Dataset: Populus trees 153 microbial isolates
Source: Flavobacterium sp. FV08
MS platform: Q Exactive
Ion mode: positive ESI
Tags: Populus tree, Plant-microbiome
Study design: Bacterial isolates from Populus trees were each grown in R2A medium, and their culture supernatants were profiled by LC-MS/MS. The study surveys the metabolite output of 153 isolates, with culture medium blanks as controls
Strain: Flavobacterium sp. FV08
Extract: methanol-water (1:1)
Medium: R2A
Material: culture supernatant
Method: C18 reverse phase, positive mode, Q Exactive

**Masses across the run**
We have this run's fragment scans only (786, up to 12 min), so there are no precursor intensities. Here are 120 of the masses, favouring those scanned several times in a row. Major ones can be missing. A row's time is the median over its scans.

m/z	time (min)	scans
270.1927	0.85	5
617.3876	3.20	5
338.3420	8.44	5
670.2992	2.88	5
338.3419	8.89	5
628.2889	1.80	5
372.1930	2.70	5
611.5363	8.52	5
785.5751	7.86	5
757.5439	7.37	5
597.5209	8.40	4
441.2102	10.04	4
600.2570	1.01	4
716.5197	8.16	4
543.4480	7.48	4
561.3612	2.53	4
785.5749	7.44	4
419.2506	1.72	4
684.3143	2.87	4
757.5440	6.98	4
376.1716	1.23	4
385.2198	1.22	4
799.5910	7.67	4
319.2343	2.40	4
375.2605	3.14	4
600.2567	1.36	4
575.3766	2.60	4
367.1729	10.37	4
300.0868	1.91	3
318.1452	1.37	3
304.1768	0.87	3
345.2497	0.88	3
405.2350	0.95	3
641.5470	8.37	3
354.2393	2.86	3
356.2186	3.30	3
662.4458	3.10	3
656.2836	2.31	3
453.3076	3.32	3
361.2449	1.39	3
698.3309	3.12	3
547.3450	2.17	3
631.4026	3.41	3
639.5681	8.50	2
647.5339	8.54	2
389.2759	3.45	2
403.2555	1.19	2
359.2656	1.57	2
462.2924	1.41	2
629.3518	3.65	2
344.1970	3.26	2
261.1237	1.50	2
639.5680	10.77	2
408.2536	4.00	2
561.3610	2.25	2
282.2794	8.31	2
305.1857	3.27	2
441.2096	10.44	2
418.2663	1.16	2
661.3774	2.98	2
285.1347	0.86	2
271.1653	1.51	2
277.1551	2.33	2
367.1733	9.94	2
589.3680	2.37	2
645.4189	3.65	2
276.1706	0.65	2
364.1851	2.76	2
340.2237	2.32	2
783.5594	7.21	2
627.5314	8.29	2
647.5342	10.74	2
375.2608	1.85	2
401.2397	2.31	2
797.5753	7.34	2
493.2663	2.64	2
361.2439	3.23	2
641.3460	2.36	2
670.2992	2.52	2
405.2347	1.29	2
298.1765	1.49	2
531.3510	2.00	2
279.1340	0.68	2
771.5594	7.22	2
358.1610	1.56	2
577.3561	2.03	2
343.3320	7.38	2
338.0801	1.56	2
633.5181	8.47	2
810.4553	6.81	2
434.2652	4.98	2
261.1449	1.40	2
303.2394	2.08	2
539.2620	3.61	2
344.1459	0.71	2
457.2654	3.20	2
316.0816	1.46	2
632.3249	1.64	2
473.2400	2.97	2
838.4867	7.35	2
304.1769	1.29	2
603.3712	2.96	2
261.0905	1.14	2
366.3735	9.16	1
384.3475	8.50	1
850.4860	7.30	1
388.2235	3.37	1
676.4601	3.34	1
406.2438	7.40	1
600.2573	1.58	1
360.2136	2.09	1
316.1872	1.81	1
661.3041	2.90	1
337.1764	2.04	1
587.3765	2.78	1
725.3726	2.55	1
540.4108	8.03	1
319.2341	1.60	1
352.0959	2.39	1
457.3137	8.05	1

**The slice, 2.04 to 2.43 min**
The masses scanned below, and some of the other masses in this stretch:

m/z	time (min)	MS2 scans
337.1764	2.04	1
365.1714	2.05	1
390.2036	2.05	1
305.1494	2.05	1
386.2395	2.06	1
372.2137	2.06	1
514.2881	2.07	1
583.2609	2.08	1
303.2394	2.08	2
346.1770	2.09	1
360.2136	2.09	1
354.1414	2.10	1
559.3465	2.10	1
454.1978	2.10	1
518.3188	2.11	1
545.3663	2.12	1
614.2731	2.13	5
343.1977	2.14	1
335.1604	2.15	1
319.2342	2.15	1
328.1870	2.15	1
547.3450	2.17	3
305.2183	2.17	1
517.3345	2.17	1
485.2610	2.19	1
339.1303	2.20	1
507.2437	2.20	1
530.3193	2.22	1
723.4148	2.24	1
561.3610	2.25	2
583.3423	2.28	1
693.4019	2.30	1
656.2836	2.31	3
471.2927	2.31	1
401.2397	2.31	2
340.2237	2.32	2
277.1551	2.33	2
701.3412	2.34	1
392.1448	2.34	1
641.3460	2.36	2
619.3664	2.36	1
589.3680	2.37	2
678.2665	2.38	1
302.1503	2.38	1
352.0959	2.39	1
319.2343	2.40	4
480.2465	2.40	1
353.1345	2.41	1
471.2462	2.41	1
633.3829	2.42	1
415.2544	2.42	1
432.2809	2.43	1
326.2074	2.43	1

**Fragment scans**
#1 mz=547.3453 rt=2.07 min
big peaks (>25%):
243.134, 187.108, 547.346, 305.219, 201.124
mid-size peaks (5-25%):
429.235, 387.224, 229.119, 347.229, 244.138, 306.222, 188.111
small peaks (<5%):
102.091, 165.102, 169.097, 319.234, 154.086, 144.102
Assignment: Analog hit: deferoxamine | CC(=O)N(O)CCCCCNC(=O)CCC(=O)N(O)CCCCCNC(=O)CCC(=O)N(O)CCCCCN | [M+H]+ | delta -14.0157 | -CH2. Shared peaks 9, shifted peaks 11. That gives C24H46N6O8 ([M+H]+). The scaffold is a hypothesis.
Annotated peaks:
547.346 = C24H47N6O8+ precursor
429.235 = C19H33N4O7+
387.224 = C17H31N4O6+
347.229 = C15H31N4O5+
319.234 = C14H31N4O4+
305.219 = C13H29N4O4+
243.134 = C11H19N2O4+
229.119 = C10H17N2O4+
201.124 = C9H17N2O3+
187.108 = C8H15N2O3+
169.097 = C8H13N2O2+
165.102 = C9H13N2O+
154.086 = C8H12NO2+
144.102 = C7H14NO2+
102.091 = C5H12NO+

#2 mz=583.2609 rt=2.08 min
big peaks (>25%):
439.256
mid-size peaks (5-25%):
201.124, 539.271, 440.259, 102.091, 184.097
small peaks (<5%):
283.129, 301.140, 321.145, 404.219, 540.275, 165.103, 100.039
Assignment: Losses from the precursor: CO2 to 539.271. Low-mass fragments fit 102.091 C5H12NO+. No confident formula. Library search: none.

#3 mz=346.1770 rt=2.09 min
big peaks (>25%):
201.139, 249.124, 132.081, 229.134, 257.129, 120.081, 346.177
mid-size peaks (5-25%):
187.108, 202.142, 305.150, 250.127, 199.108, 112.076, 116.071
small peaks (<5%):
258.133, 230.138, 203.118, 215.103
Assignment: Tentative formulas, best first: C18H24N3O4+ 0.71. Top candidate: [M+H]+ of C18H23N3O4. Assuming C18H24N3O4+: assigned product ions: 305.150 C16H21N2O4+, 257.129 C15H17N2O2+, 249.124 C13H17N2O3+, 229.134 C14H17N2O+, 201.139 C13H17N2+, 199.108 C9H15N2O3+, 187.108 C8H15N2O3+, 132.081 C9H10N+, 120.081 C8H10N+, 116.071 C5H10NO2+, 112.076 C6H10NO+. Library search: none.

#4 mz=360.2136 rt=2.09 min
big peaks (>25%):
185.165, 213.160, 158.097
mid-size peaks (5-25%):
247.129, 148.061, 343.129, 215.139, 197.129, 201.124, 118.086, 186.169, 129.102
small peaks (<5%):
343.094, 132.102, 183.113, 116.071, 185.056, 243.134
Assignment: Tentatively Ile-Val-Glu, CCC(C)C(N)C(=O)NC(C(=O)NC(CCC(=O)O)C(=O)O)C(C)C or a related isomer (C16H29N3O6, [M+H]+). Confidence 0.50.
Annotated peaks:
247.129 = C10H19N2O5+
215.139 = C10H19N2O3+
213.160 = C11H21N2O2+
201.124 = C9H17N2O3+
197.129 = C10H17N2O2+
185.165 = C10H21N2O+
183.113 = C9H15N2O2+
158.097 = C11H12N+
148.061 = C5H10NO4+
132.102 = C6H14NO2+
129.102 = C6H13N2O+
118.086 = C5H12NO2+

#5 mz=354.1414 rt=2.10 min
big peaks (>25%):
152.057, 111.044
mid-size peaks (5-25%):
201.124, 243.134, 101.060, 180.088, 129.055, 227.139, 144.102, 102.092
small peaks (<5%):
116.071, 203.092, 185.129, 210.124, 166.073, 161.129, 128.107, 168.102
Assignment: Likely formula C14H19N5O6 ([M+H]+, ion C14H20N5O6+). Confidence 0.93.
Annotated peaks:
243.134 = C11H19N2O4+
227.139 = C11H19N2O3+
203.092 = C9H15O5+
201.124 = C9H17N2O3+
185.129 = C9H17N2O2+
180.088 = C7H10N5O+
152.057 = C5H6N5O+
144.102 = C7H14NO2+
129.055 = C6H9O3+
116.071 = C5H10NO2+
111.044 = C6H7O2+
102.092 = C5H12NO+
101.060 = C5H9O2+

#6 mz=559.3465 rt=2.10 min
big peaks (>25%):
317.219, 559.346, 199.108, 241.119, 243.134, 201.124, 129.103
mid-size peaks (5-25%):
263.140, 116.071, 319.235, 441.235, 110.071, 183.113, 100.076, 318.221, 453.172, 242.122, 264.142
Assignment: Likely formula C25H46N6O8 ([M+H]+, ion C25H47N6O8+). Confidence 0.89. Class: Fatty Acyls.
Ranked candidates for C25H46N6O8 [M+H]+:
CC(=O)N(O)CCCCCNC(=O)CCC(=O)N(O)CCCCCNC(=O)CCC(=O)N(O)CCCC=CN (in silico): 0.06
CC(=O)N(O)CCCCCNC(=O)CCC(=O)N(O)CCCCCNC(=O)CCC(=O)NCCCCNC=O: 0.04
not listed: 0.90
Annotated peaks:
559.346 = C25H47N6O8+ precursor
441.235 = C20H33N4O7+
317.219 = C14H29N4O4+
263.140 = C14H19N2O3+
243.134 = C11H19N2O4+
241.119 = C11H17N2O4+
201.124 = C9H17N2O3+
199.108 = C9H15N2O3+
183.113 = C9H15N2O2+
129.103 = C6H13N2O+
116.071 = C5H10NO2+
110.071 = C5H8N3+
100.076 = C5H10NO+

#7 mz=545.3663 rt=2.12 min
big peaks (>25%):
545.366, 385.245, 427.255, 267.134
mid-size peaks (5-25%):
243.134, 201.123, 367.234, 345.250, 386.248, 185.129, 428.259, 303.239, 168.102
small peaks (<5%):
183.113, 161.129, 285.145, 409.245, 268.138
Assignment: Tentatively CC(=O)N(O)CCCCCNC(=O)CCC(=O)NCCCCCNC(=O)CCC(=O)N(O)CCCCCN or a related isomer (C25H48N6O7, [M+H]+). Confidence 0.52. Class: Fatty Acyls.
Ranked candidates for C25H48N6O7 [M+H]+:
CC(=O)N(O)CCCCCNC(=O)CCC(=O)NCCCCCNC(=O)CCC(=O)N(O)CCCCCN: 0.28
CC(=O)N(O)CCCCCNC(=O)CCC(=O)N(O)CCCCCNC(=O)CCC(=O)NCCCCCN: 0.12
not listed: 0.60
Annotated peaks:
545.366 = C25H49N6O7+ precursor
427.255 = C20H35N4O6+
385.245 = C18H33N4O5+
367.234 = C18H31N4O4+
345.250 = C16H33N4O4+
303.239 = C14H31N4O3+
285.145 = C13H21N2O5+
267.134 = C13H19N2O4+
243.134 = C11H19N2O4+
201.123 = C9H17N2O3+
185.129 = C9H17N2O2+
183.113 = C9H15N2O2+
168.102 = C9H14NO2+
161.129 = C7H17N2O2+

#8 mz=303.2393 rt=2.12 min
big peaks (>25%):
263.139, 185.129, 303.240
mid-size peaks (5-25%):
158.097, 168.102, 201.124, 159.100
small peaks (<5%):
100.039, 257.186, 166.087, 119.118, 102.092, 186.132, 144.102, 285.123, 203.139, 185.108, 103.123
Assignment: Likely formula C14H30N4O3 ([M+H]+, ion C14H31N4O3+).

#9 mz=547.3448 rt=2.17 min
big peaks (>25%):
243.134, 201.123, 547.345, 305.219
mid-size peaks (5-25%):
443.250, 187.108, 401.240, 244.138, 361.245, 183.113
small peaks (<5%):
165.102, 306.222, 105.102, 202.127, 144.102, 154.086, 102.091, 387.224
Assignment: [M+H]+ of C24H46N6O8; best candidate, uncertain: CC(=O)N(O)CCCCCNC(=O)CCC(=O)N(O)CCCCCNC(=O)CCC(=O)N(O)CCCCN. Confidence 0.52. Class: Fatty Acyls.
Ranked candidates for C24H46N6O8 [M+H]+:
CC(=O)N(O)CCCCCNC(=O)CCC(=O)N(O)CCCCCNC(=O)CCC(=O)N(O)CCCCN: 0.52
not listed: 0.48
Annotated peaks:
547.345 = C24H47N6O8+ precursor
443.250 = C20H35N4O7+
401.240 = C18H33N4O6+
361.245 = C16H33N4O5+
305.219 = C13H29N4O4+
243.134 = C11H19N2O4+
201.123 = C9H17N2O3+
187.108 = C8H15N2O3+
183.113 = C9H15N2O2+
165.102 = C9H13N2O+

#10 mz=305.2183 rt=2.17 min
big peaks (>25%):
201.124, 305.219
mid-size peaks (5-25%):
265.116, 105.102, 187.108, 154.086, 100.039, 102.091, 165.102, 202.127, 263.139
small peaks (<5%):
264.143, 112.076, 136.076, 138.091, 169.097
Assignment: Likely formula C13H28N4O4 ([M+H]+, ion C13H29N4O4+). Confidence 0.83.
Ranked candidates for C13H28N4O4 [M+H]+:
NCCCCN(O)C(=O)CCC(=O)NCCCCCNO (in silico): 0.13
NCCCCCN(O)C(=O)CCC(=O)NCCCCNO (in silico): 0.07
not listed: 0.80
Annotated peaks:
305.219 = C13H29N4O4+ precursor
201.124 = C9H17N2O3+
187.108 = C8H15N2O3+
165.102 = C9H13N2O+
154.086 = C8H12NO2+
112.076 = C6H10NO+
105.102 = C4H13N2O+
102.091 = C5H12NO+
100.039 = C4H6NO2+

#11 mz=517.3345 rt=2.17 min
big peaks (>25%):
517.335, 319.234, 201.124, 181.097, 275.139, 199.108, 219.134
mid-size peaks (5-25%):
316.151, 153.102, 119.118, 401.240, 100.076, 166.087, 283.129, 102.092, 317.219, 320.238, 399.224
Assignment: Tentatively abloxime / IC202C, NCCCCCN(O)C(=O)CCC(=O)NCCCCCN(O)C(=O)CCC(=O)NCCCCC=NO or a related isomer (C23H44N6O7, [M+H]+). Confidence 0.55.
Annotated peaks:
517.335 = C23H45N6O7+ precursor
401.240 = C18H33N4O6+
399.224 = C18H31N4O6+
319.234 = C14H31N4O4+
317.219 = C14H29N4O4+
316.151 = C13H22N3O6+
283.129 = C13H19N2O5+
275.139 = C15H19N2O3+
219.134 = C9H19N2O4+
201.124 = C9H17N2O3+
199.108 = C9H15N2O3+
181.097 = C9H13N2O2+
166.087 = C9H12NO2+
153.102 = C8H13N2O+
119.118 = C5H15N2O+
102.092 = C5H12NO+
100.076 = C5H10NO+

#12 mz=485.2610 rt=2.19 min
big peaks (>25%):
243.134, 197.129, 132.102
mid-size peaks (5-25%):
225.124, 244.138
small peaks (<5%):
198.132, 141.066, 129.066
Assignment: Tentative composition C22H37N4O8+. Confidence 0.90.
Annotated peaks:
243.134 = C11H19N2O4+
225.124 = C11H17N2O3+
197.129 = C10H17N2O2+
132.102 = C6H14NO2+

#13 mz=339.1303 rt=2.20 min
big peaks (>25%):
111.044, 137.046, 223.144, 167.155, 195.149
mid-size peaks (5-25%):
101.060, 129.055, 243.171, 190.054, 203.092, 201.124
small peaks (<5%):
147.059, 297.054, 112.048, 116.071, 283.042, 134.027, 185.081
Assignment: Likely formula C14H18N4O6 ([M+H]+, ion C14H19N4O6+). Confidence 0.94.
Annotated peaks:
223.144 = C12H19N2O2+
203.092 = C9H15O5+
195.149 = C11H19N2O+
137.046 = C5H5N4O+
129.055 = C6H9O3+
111.044 = C6H7O2+
101.060 = C5H9O2+

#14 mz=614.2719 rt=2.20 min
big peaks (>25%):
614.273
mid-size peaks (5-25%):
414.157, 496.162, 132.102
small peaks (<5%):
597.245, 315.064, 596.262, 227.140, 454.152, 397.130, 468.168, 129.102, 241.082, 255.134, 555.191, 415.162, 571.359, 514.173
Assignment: Formula C30H37F2N7O3S ([M+H]+), rings plus double bonds: 15. No structure assigned.
Annotated peaks:
614.273 = C30H38F2N7O3S+ precursor
597.245 = C30H35F2N6O3S+ (loss of NH3)
596.262 = C30H36F2N7O2S+ (loss of H2O)
514.173 = C25H26F2N5O3S+
496.162 = C25H24F2N5O2S+
454.152 = C23H22F2N5OS+
397.130 = C21H19F2N4S+
255.134 = C10H21F2N2OS+
132.102 = C6H14NO2+
129.102 = C6H13N2O+

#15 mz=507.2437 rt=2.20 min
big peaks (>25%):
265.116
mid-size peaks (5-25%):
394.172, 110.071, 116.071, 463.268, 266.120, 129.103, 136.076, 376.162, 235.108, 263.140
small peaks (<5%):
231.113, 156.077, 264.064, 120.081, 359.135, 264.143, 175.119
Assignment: Tentative composition C22H36N4NaO8+. Confidence 0.75.
Annotated peaks:
394.172 = C17H27N2NaO7+•
265.116 = C11H18N2NaO4+
263.140 = C14H19N2O3+
235.108 = C12H15N2O3+
231.113 = C13H15N2O2+
156.077 = C6H10N3O2+
136.076 = C8H10NO+
129.103 = C6H13N2O+
120.081 = C8H10N+
116.071 = C5H10NO2+
110.071 = C5H8N3+

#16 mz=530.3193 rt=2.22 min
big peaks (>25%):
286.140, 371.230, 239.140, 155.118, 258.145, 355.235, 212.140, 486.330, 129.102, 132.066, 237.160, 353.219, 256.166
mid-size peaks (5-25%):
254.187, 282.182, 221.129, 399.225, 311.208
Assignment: Tentative composition C24H44N5O8+. Confidence 0.65.
Annotated peaks:
486.330 = C23H44N5O6+ (loss of CO2)
399.225 = C18H31N4O6+
371.230 = C17H31N4O5+
355.235 = C17H31N4O4+
353.219 = C17H29N4O4+
311.208 = C15H27N4O3+
286.140 = C12H20N3O5+
282.182 = C14H24N3O3+
258.145 = C11H20N3O4+
256.166 = C12H22N3O3+
254.187 = C13H24N3O2+
239.140 = C12H19N2O3+
237.160 = C13H21N2O2+
221.129 = C12H17N2O2+
212.140 = C10H18N3O2+
155.118 = C8H15N2O+
132.066 = C5H10NO3+
129.102 = C6H13N2O+

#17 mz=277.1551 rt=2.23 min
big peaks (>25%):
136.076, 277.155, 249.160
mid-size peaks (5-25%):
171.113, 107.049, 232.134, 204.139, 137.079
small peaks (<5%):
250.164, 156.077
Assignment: Tentative: Cyclo(Tyr-Leu) (C15H20N2O3, [M+H]+), CC(C)CC1NC(=O)C(Cc2ccc(O)cc2)NC1=O, or a close isomer. Belongs to Carboxylic acids and derivatives.
Annotated peaks:
277.155 = C15H21N2O3+ precursor
249.160 = C14H21N2O2+ (loss of CO)
232.134 = C14H18NO2+ (loss of CH3NO)
171.113 = C8H15N2O2+
136.076 = C8H10NO+
107.049 = C7H7O+

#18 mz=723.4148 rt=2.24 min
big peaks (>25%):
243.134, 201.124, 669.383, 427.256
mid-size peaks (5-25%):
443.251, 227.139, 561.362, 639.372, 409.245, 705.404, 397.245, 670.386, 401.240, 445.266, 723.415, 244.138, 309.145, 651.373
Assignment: Tentatively CC(=O)N(O)CCCCCNC(=O)CCC(=O)N(O)CCCCCNC(=O)CCC(=O)N(O)CCCCCNCC1(O)OC(CO)C(O)C1O or a related isomer (C31H58N6O13, [M+H]+). Confidence 0.52. Class: Organooxygen compounds.
Ranked candidates for C31H58N6O13 [M+H]+:
CC(=O)N(O)CCCCCNC(=O)CCC(=O)N(O)CCCCCNC(=O)CCC(=O)N(O)CCCCCNCC1(O)OC(CO)C(O)C1O: 0.39
not listed: 0.61
Annotated peaks:
723.415 = C31H59N6O13+ precursor
705.404 = C31H57N6O12+ (loss of H2O)
669.383 = C31H53N6O10+ (loss of 3 H2O)
561.362 = C25H49N6O8+
445.266 = C20H37N4O7+
443.251 = C20H35N4O7+
427.256 = C20H35N4O6+
409.245 = C20H33N4O5+
401.240 = C18H33N4O6+
397.245 = C19H33N4O5+
309.145 = C15H21N2O5+
243.134 = C11H19N2O4+
227.139 = C11H19N2O3+
201.124 = C9H17N2O3+

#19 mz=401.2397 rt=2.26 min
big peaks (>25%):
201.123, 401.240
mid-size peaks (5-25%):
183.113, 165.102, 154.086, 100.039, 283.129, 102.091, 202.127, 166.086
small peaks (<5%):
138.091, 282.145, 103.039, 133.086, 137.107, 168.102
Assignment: Tentative: Bisucaberin (C18H32N4O6, [M+H]+), O=C1CCC(=O)N(O)CCCCCNC(=O)CCC(=O)N(O)CCCCCN1, or a close isomer. Class: Phenylpropanoids and polyketides > Macrolactams.
Annotated peaks:
401.240 = C18H33N4O6+ precursor
283.129 = C13H19N2O5+
201.123 = C9H17N2O3+
183.113 = C9H15N2O2+
168.102 = C9H14NO2+
166.086 = C9H12NO2+
165.102 = C9H13N2O+
154.086 = C8H12NO2+
138.091 = C8H12NO+
137.107 = C8H13N2+
100.039 = C4H6NO2+

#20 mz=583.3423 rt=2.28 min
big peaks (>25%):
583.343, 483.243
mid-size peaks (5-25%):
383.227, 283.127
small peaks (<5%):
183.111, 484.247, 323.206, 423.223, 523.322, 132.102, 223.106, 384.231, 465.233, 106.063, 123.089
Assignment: [M+Na]+ of C25H48N6O8: deferoxamine, CC(=O)N(O)CCCCCNC(=O)CCC(=O)N(O)CCCCCNC(=O)CCC(=O)N(O)CCCCCN, or an isomer much like it. Confidence 1.00. Class: Fatty Acyls.
Ranked candidates for C25H48N6O8 [M+Na]+:
deferoxamine, CC(=O)N(O)CCCCCNC(=O)CCC(=O)N(O)CCCCCNC(=O)CCC(=O)N(O)CCCCCN: 0.36
CCCC(CNC(=O)CCC(=O)N(O)CCCCCN)N(O)C(=O)CCC(=O)NCCCCCN(O)C(C)=O: 0.10
CCC(=O)N(C(=O)N(O)CCCCCN)C(CC)CCN(O)C(=O)CCC(=O)NCCCCCN(O)C(C)=O: 0.09
CC(=O)ONCCCCCNC(=O)CCC(=O)N(O)CCCCCNC(=O)CCC(=O)N(O)CCCCCN: 0.08
not listed: 0.37
Annotated peaks:
583.343 = C25H48N6NaO8+ precursor
523.322 = C23H44N6NaO6+ (loss of C2H4O2)
483.243 = C20H36N4NaO8+
423.223 = C18H32N4NaO6+
383.227 = C16H32N4NaO5+
283.127 = C11H20N2NaO5+
223.106 = C9H16N2NaO3+
183.111 = C7H16N2NaO2+
132.102 = C6H14NO2+

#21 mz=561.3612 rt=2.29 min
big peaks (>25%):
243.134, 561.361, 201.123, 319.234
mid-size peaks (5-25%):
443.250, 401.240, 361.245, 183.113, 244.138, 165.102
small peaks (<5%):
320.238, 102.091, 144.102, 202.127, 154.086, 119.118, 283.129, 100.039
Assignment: Comes out with scan 20, and the two masses fit one molecule, C25H48N6O8, as [M+Na]+ there and [M+H]+ here. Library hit: deferoxamine; C25H48N6O8; [M+H]+; CC(=O)N(O)CCCCCNC(=O)CCC(=O)N(O)CCCCCNC(=O)CCC(=O)N(O)CCCCCN. Stereochemistry is not determined. Belongs to Carboxylic acids and derivatives.
Annotated peaks:
561.361 = C25H49N6O8+ precursor
443.250 = C20H35N4O7+
401.240 = C18H33N4O6+
361.245 = C16H33N4O5+
319.234 = C14H31N4O4+ from *N(O)CCCCCNC(=O)CCC(=O)N(O)CCCCCN
283.129 = C13H19N2O5+
243.134 = C11H19N2O4+ from *C(=O)CCC(=O)NCCCCCN(O)C(C)=O
201.123 = C9H17N2O3+
183.113 = C9H15N2O2+
165.102 = C9H13N2O+
154.086 = C8H12NO2+
144.102 = C7H14NO2+ from *CCCCCN(O)C(C)=O
119.118 = C5H15N2O+ from *N(O)CCCCCN
102.091 = C5H12NO+
100.039 = C4H6NO2+

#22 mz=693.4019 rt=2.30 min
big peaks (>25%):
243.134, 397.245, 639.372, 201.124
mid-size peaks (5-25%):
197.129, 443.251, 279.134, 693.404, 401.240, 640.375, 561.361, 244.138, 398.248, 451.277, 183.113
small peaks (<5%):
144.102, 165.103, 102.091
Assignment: Likely formula C30H56N6O12 ([M+H]+, ion C30H57N6O12+). Confidence 0.97. Class: Organooxygen compounds.
Annotated peaks:
693.404 = C30H57N6O12+ precursor
639.372 = C30H51N6O9+ (loss of 3 H2O)
561.361 = C25H49N6O8+
451.277 = C19H39N4O8+
443.251 = C20H35N4O7+
401.240 = C18H33N4O6+
397.245 = C19H33N4O5+
279.134 = C14H19N2O4+
243.134 = C11H19N2O4+
201.124 = C9H17N2O3+
197.129 = C10H17N2O2+
183.113 = C9H15N2O2+
165.103 = C9H13N2O+
144.102 = C7H14NO2+

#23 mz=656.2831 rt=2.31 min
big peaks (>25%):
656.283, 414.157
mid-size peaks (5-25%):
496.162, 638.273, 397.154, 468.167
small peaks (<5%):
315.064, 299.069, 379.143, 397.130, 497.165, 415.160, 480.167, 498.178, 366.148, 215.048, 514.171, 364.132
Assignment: Losses from the precursor: H2O to 638.273. No confident formula. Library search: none.

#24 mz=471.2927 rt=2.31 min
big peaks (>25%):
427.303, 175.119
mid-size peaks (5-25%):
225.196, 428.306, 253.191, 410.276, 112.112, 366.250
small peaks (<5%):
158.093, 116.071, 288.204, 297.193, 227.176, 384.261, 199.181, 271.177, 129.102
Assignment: Losses from the precursor: CO2 to 427.303. Low-mass fragments fit 112.112 C7H14N+. No confident formula. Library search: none.

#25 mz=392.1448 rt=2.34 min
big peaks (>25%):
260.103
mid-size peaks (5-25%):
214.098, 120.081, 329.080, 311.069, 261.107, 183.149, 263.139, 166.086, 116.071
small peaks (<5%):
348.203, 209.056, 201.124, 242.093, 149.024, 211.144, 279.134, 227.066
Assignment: Likely formula C18H21N3O7 ([M+H]+, ion C18H22N3O7+). Confidence 0.92.
Ranked candidates for C18H21N3O7 [M+H]+:
O=C(NC(Cc1ccccc1)C(=O)O)c1cn(C2OC(CO)C(O)C2O)cn1 (in silico): 0.12
not listed: 0.88
Annotated peaks:
263.139 = C14H19N2O3+
260.103 = C13H14N3O3+
242.093 = C13H12N3O2+
214.098 = C12H12N3O+
209.056 = C9H9N2O4+
201.124 = C9H17N2O3+
166.086 = C9H12NO2+
149.024 = C8H5O3+
120.081 = C8H10N+
116.071 = C5H10NO2+

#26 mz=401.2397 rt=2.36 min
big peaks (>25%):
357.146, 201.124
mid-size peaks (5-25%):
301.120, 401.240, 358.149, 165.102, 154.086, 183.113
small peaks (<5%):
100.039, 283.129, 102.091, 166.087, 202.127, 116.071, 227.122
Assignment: Tentative composition C18H33N4O6+. This ion alone may not settle the call. Much of the strong signal is not assigned to this ion.

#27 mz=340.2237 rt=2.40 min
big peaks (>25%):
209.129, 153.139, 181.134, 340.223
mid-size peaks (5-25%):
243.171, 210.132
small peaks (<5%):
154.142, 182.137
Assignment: Likely formula C17H29N3O4 ([M+H]+, ion C17H30N3O4+). Confidence 0.98.
Annotated peaks:
340.223 = C17H30N3O4+ precursor
243.171 = C12H23N2O3+ (loss of C5H7NO)
209.129 = C11H17N2O2+
181.134 = C10H17N2O+
153.139 = C9H17N2+

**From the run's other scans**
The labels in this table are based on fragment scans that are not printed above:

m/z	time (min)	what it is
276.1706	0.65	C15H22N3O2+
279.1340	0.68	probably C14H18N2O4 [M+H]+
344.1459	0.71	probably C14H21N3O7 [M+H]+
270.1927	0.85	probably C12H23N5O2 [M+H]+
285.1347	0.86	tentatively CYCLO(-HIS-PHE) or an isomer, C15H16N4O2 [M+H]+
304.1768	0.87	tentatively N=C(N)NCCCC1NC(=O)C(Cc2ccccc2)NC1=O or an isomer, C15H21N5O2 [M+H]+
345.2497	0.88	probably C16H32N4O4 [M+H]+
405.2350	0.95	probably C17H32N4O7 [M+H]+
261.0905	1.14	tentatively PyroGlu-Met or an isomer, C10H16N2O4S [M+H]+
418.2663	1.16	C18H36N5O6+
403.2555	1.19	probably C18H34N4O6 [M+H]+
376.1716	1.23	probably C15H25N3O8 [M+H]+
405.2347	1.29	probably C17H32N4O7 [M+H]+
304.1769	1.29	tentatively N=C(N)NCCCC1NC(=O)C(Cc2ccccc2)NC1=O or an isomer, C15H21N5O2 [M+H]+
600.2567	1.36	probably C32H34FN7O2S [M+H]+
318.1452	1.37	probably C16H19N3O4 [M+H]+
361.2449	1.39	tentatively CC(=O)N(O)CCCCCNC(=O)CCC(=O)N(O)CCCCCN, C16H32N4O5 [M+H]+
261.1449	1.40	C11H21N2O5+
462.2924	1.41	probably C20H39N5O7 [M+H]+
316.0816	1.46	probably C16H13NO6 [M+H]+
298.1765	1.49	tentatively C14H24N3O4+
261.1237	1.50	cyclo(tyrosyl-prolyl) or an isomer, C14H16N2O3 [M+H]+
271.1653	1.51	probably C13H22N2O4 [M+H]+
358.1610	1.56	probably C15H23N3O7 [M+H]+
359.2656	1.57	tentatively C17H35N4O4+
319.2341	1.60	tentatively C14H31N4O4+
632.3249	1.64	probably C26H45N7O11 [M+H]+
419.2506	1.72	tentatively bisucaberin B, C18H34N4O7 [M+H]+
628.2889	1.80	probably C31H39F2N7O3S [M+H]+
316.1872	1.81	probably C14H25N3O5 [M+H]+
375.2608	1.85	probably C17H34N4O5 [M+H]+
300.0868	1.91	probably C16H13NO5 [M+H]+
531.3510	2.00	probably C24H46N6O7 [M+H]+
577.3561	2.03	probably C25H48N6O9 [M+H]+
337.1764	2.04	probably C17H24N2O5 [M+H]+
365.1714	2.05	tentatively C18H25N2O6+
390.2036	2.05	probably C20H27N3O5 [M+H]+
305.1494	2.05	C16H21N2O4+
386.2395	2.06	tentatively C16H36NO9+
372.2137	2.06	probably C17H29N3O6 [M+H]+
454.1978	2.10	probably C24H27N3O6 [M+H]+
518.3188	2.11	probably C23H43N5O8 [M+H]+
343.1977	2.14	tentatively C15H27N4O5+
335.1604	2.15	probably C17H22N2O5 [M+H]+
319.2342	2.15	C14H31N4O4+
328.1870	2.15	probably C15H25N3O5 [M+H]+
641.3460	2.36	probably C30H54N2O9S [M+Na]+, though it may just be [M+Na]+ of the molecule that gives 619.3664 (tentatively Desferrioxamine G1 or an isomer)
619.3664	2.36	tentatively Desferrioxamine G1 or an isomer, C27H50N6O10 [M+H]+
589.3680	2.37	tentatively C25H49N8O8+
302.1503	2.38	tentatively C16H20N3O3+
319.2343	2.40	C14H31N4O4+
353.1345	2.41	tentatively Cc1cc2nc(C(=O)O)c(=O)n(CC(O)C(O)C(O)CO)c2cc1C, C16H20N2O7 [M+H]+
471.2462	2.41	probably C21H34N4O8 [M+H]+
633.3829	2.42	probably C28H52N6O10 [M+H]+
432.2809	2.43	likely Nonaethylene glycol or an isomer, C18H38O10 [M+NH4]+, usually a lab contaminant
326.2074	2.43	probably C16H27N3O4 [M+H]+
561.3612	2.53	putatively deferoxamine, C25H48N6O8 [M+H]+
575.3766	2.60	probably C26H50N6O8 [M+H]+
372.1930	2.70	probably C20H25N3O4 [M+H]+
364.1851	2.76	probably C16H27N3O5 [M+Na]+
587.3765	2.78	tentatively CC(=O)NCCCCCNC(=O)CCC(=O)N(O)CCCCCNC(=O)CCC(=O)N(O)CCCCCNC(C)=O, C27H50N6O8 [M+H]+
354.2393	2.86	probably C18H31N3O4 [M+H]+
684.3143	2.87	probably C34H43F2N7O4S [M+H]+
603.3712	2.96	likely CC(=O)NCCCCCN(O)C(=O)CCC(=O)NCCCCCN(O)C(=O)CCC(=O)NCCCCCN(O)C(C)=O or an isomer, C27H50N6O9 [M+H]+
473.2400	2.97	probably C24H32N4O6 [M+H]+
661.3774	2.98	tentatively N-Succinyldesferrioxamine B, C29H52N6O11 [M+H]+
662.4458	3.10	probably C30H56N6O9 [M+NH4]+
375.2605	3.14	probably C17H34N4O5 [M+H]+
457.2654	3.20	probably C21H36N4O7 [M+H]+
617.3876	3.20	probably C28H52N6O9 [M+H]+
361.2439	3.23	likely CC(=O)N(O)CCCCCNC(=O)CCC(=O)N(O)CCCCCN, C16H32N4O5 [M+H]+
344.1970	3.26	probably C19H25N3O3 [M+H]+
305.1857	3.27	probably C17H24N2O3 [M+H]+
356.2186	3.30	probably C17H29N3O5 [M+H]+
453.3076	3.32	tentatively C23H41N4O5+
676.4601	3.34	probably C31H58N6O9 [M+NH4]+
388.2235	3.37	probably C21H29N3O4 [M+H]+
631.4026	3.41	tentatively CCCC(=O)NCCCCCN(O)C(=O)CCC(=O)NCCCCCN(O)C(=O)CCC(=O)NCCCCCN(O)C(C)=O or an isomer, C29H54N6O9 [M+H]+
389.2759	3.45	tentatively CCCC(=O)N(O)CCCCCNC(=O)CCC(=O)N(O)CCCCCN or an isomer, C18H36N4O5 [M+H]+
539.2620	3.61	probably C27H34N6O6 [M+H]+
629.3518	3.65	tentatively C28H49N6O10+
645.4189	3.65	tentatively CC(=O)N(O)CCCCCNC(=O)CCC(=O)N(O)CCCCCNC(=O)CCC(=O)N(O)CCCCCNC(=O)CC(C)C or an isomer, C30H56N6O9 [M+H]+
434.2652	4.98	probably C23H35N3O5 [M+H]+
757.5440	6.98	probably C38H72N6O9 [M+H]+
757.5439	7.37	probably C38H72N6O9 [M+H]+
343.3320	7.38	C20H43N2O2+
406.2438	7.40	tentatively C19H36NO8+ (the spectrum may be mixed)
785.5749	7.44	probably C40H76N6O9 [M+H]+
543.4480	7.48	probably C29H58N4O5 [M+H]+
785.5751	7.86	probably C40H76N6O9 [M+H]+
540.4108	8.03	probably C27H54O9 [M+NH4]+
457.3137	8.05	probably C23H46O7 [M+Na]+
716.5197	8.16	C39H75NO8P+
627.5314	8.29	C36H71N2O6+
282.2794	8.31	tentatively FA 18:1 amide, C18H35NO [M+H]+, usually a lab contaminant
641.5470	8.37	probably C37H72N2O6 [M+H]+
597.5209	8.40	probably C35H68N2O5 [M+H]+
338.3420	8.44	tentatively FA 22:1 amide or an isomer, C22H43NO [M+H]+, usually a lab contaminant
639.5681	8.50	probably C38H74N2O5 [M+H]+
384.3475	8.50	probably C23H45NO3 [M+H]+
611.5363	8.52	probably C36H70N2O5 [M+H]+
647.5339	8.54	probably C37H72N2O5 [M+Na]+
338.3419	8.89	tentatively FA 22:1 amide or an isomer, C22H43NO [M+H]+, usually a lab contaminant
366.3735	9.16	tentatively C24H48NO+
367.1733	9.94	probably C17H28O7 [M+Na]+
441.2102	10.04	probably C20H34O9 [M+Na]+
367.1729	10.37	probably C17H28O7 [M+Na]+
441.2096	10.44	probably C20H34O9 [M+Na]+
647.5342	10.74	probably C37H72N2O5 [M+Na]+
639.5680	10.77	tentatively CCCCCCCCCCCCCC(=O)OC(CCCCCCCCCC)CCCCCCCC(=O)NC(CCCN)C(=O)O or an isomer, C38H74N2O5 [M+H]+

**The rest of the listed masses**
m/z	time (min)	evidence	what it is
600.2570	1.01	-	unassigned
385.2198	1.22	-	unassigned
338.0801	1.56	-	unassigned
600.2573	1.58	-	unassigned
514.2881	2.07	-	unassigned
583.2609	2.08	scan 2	unassigned
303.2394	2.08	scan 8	probably C14H30N4O3 [M+H]+
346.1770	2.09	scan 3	unassigned
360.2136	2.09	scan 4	tentatively Ile-Val-Glu or an isomer, C16H29N3O6 [M+H]+
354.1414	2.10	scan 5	probably C14H19N5O6 [M+H]+
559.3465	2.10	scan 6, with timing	probably [M+H-H2O]+ of the molecule that gives 577.3561 (C25H48N6O9)
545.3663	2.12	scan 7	tentatively CC(=O)N(O)CCCCCNC(=O)CCC(=O)NCCCCCNC(=O)CCC(=O)N(O)CCCCCN or an isomer, C25H48N6O7 [M+H]+
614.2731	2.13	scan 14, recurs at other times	probably C30H37F2N7O3S [M+H]+ (perhaps background, or a peak's tail)
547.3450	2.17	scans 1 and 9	tentatively CC(=O)N(O)CCCCCNC(=O)CCC(=O)N(O)CCCCCNC(=O)CCC(=O)N(O)CCCCN, C24H46N6O8 [M+H]+
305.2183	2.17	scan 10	probably C13H28N4O4 [M+H]+
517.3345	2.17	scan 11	tentatively abloxime / IC202C or an isomer, C23H44N6O7 [M+H]+
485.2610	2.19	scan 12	tentatively C22H37N4O8+
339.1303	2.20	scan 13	probably C14H18N4O6 [M+H]+
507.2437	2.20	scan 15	tentatively C22H36N4NaO8+
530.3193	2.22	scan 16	tentatively C24H44N5O8+
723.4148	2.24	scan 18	tentatively CC(=O)N(O)CCCCCNC(=O)CCC(=O)N(O)CCCCCNC(=O)CCC(=O)N(O)CCCCCNCC1(O)OC(CO)C(O)C1O or an isomer, C31H58N6O13 [M+H]+
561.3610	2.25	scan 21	putatively deferoxamine, C25H48N6O8 [M+H]+
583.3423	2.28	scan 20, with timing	probably [M+Na]+ of the molecule that gives 561.3610 (putatively deferoxamine)
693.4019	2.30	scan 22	probably C30H56N6O12 [M+H]+
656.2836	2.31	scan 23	unassigned
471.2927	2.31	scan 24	unassigned
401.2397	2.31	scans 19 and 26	tentatively Bisucaberin or an isomer, C18H32N4O6 [M+H]+
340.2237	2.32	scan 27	probably C17H29N3O4 [M+H]+
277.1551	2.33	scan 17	tentatively Cyclo(Tyr-Leu) or an isomer, C15H20N2O3 [M+H]+
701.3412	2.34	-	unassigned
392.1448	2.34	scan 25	probably C18H21N3O7 [M+H]+
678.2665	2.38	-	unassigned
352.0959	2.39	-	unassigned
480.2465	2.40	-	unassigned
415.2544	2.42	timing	probably [M+H]+ of the molecule that gives 432.2809 (likely Nonaethylene glycol or an isomer), usually a lab contaminant
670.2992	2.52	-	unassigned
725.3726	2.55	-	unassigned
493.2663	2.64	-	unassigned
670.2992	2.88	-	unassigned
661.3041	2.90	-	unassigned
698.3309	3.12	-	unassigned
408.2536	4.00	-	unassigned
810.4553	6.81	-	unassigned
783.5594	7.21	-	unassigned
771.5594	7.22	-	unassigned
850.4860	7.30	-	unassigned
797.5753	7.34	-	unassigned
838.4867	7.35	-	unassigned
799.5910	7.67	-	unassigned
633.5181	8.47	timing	probably [M+Na]+ of the molecule that gives 611.5363 (C36H70N2O5)

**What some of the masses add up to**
- At 2.03 min, 2 masses probably come from one molecule, C25H48N6O9: 577.3561 [M+H]+ and 559.3465 [M+H-H2O]+.
- At 2.25 min, 2 masses probably come from one molecule, putatively deferoxamine (C25H48N6O8): 561.3610 [M+H]+ and 583.3423 [M+Na]+.
- At 2.43 min, 2 masses probably come from one molecule, likely Nonaethylene glycol or an isomer (C18H38O10), usually a lab contaminant: 432.2809 [M+NH4]+ and 415.2544 [M+H]+.
- At 8.52 min, 2 masses probably come from one molecule, C36H70N2O5: 611.5363 [M+H]+ and 633.5181 [M+Na]+.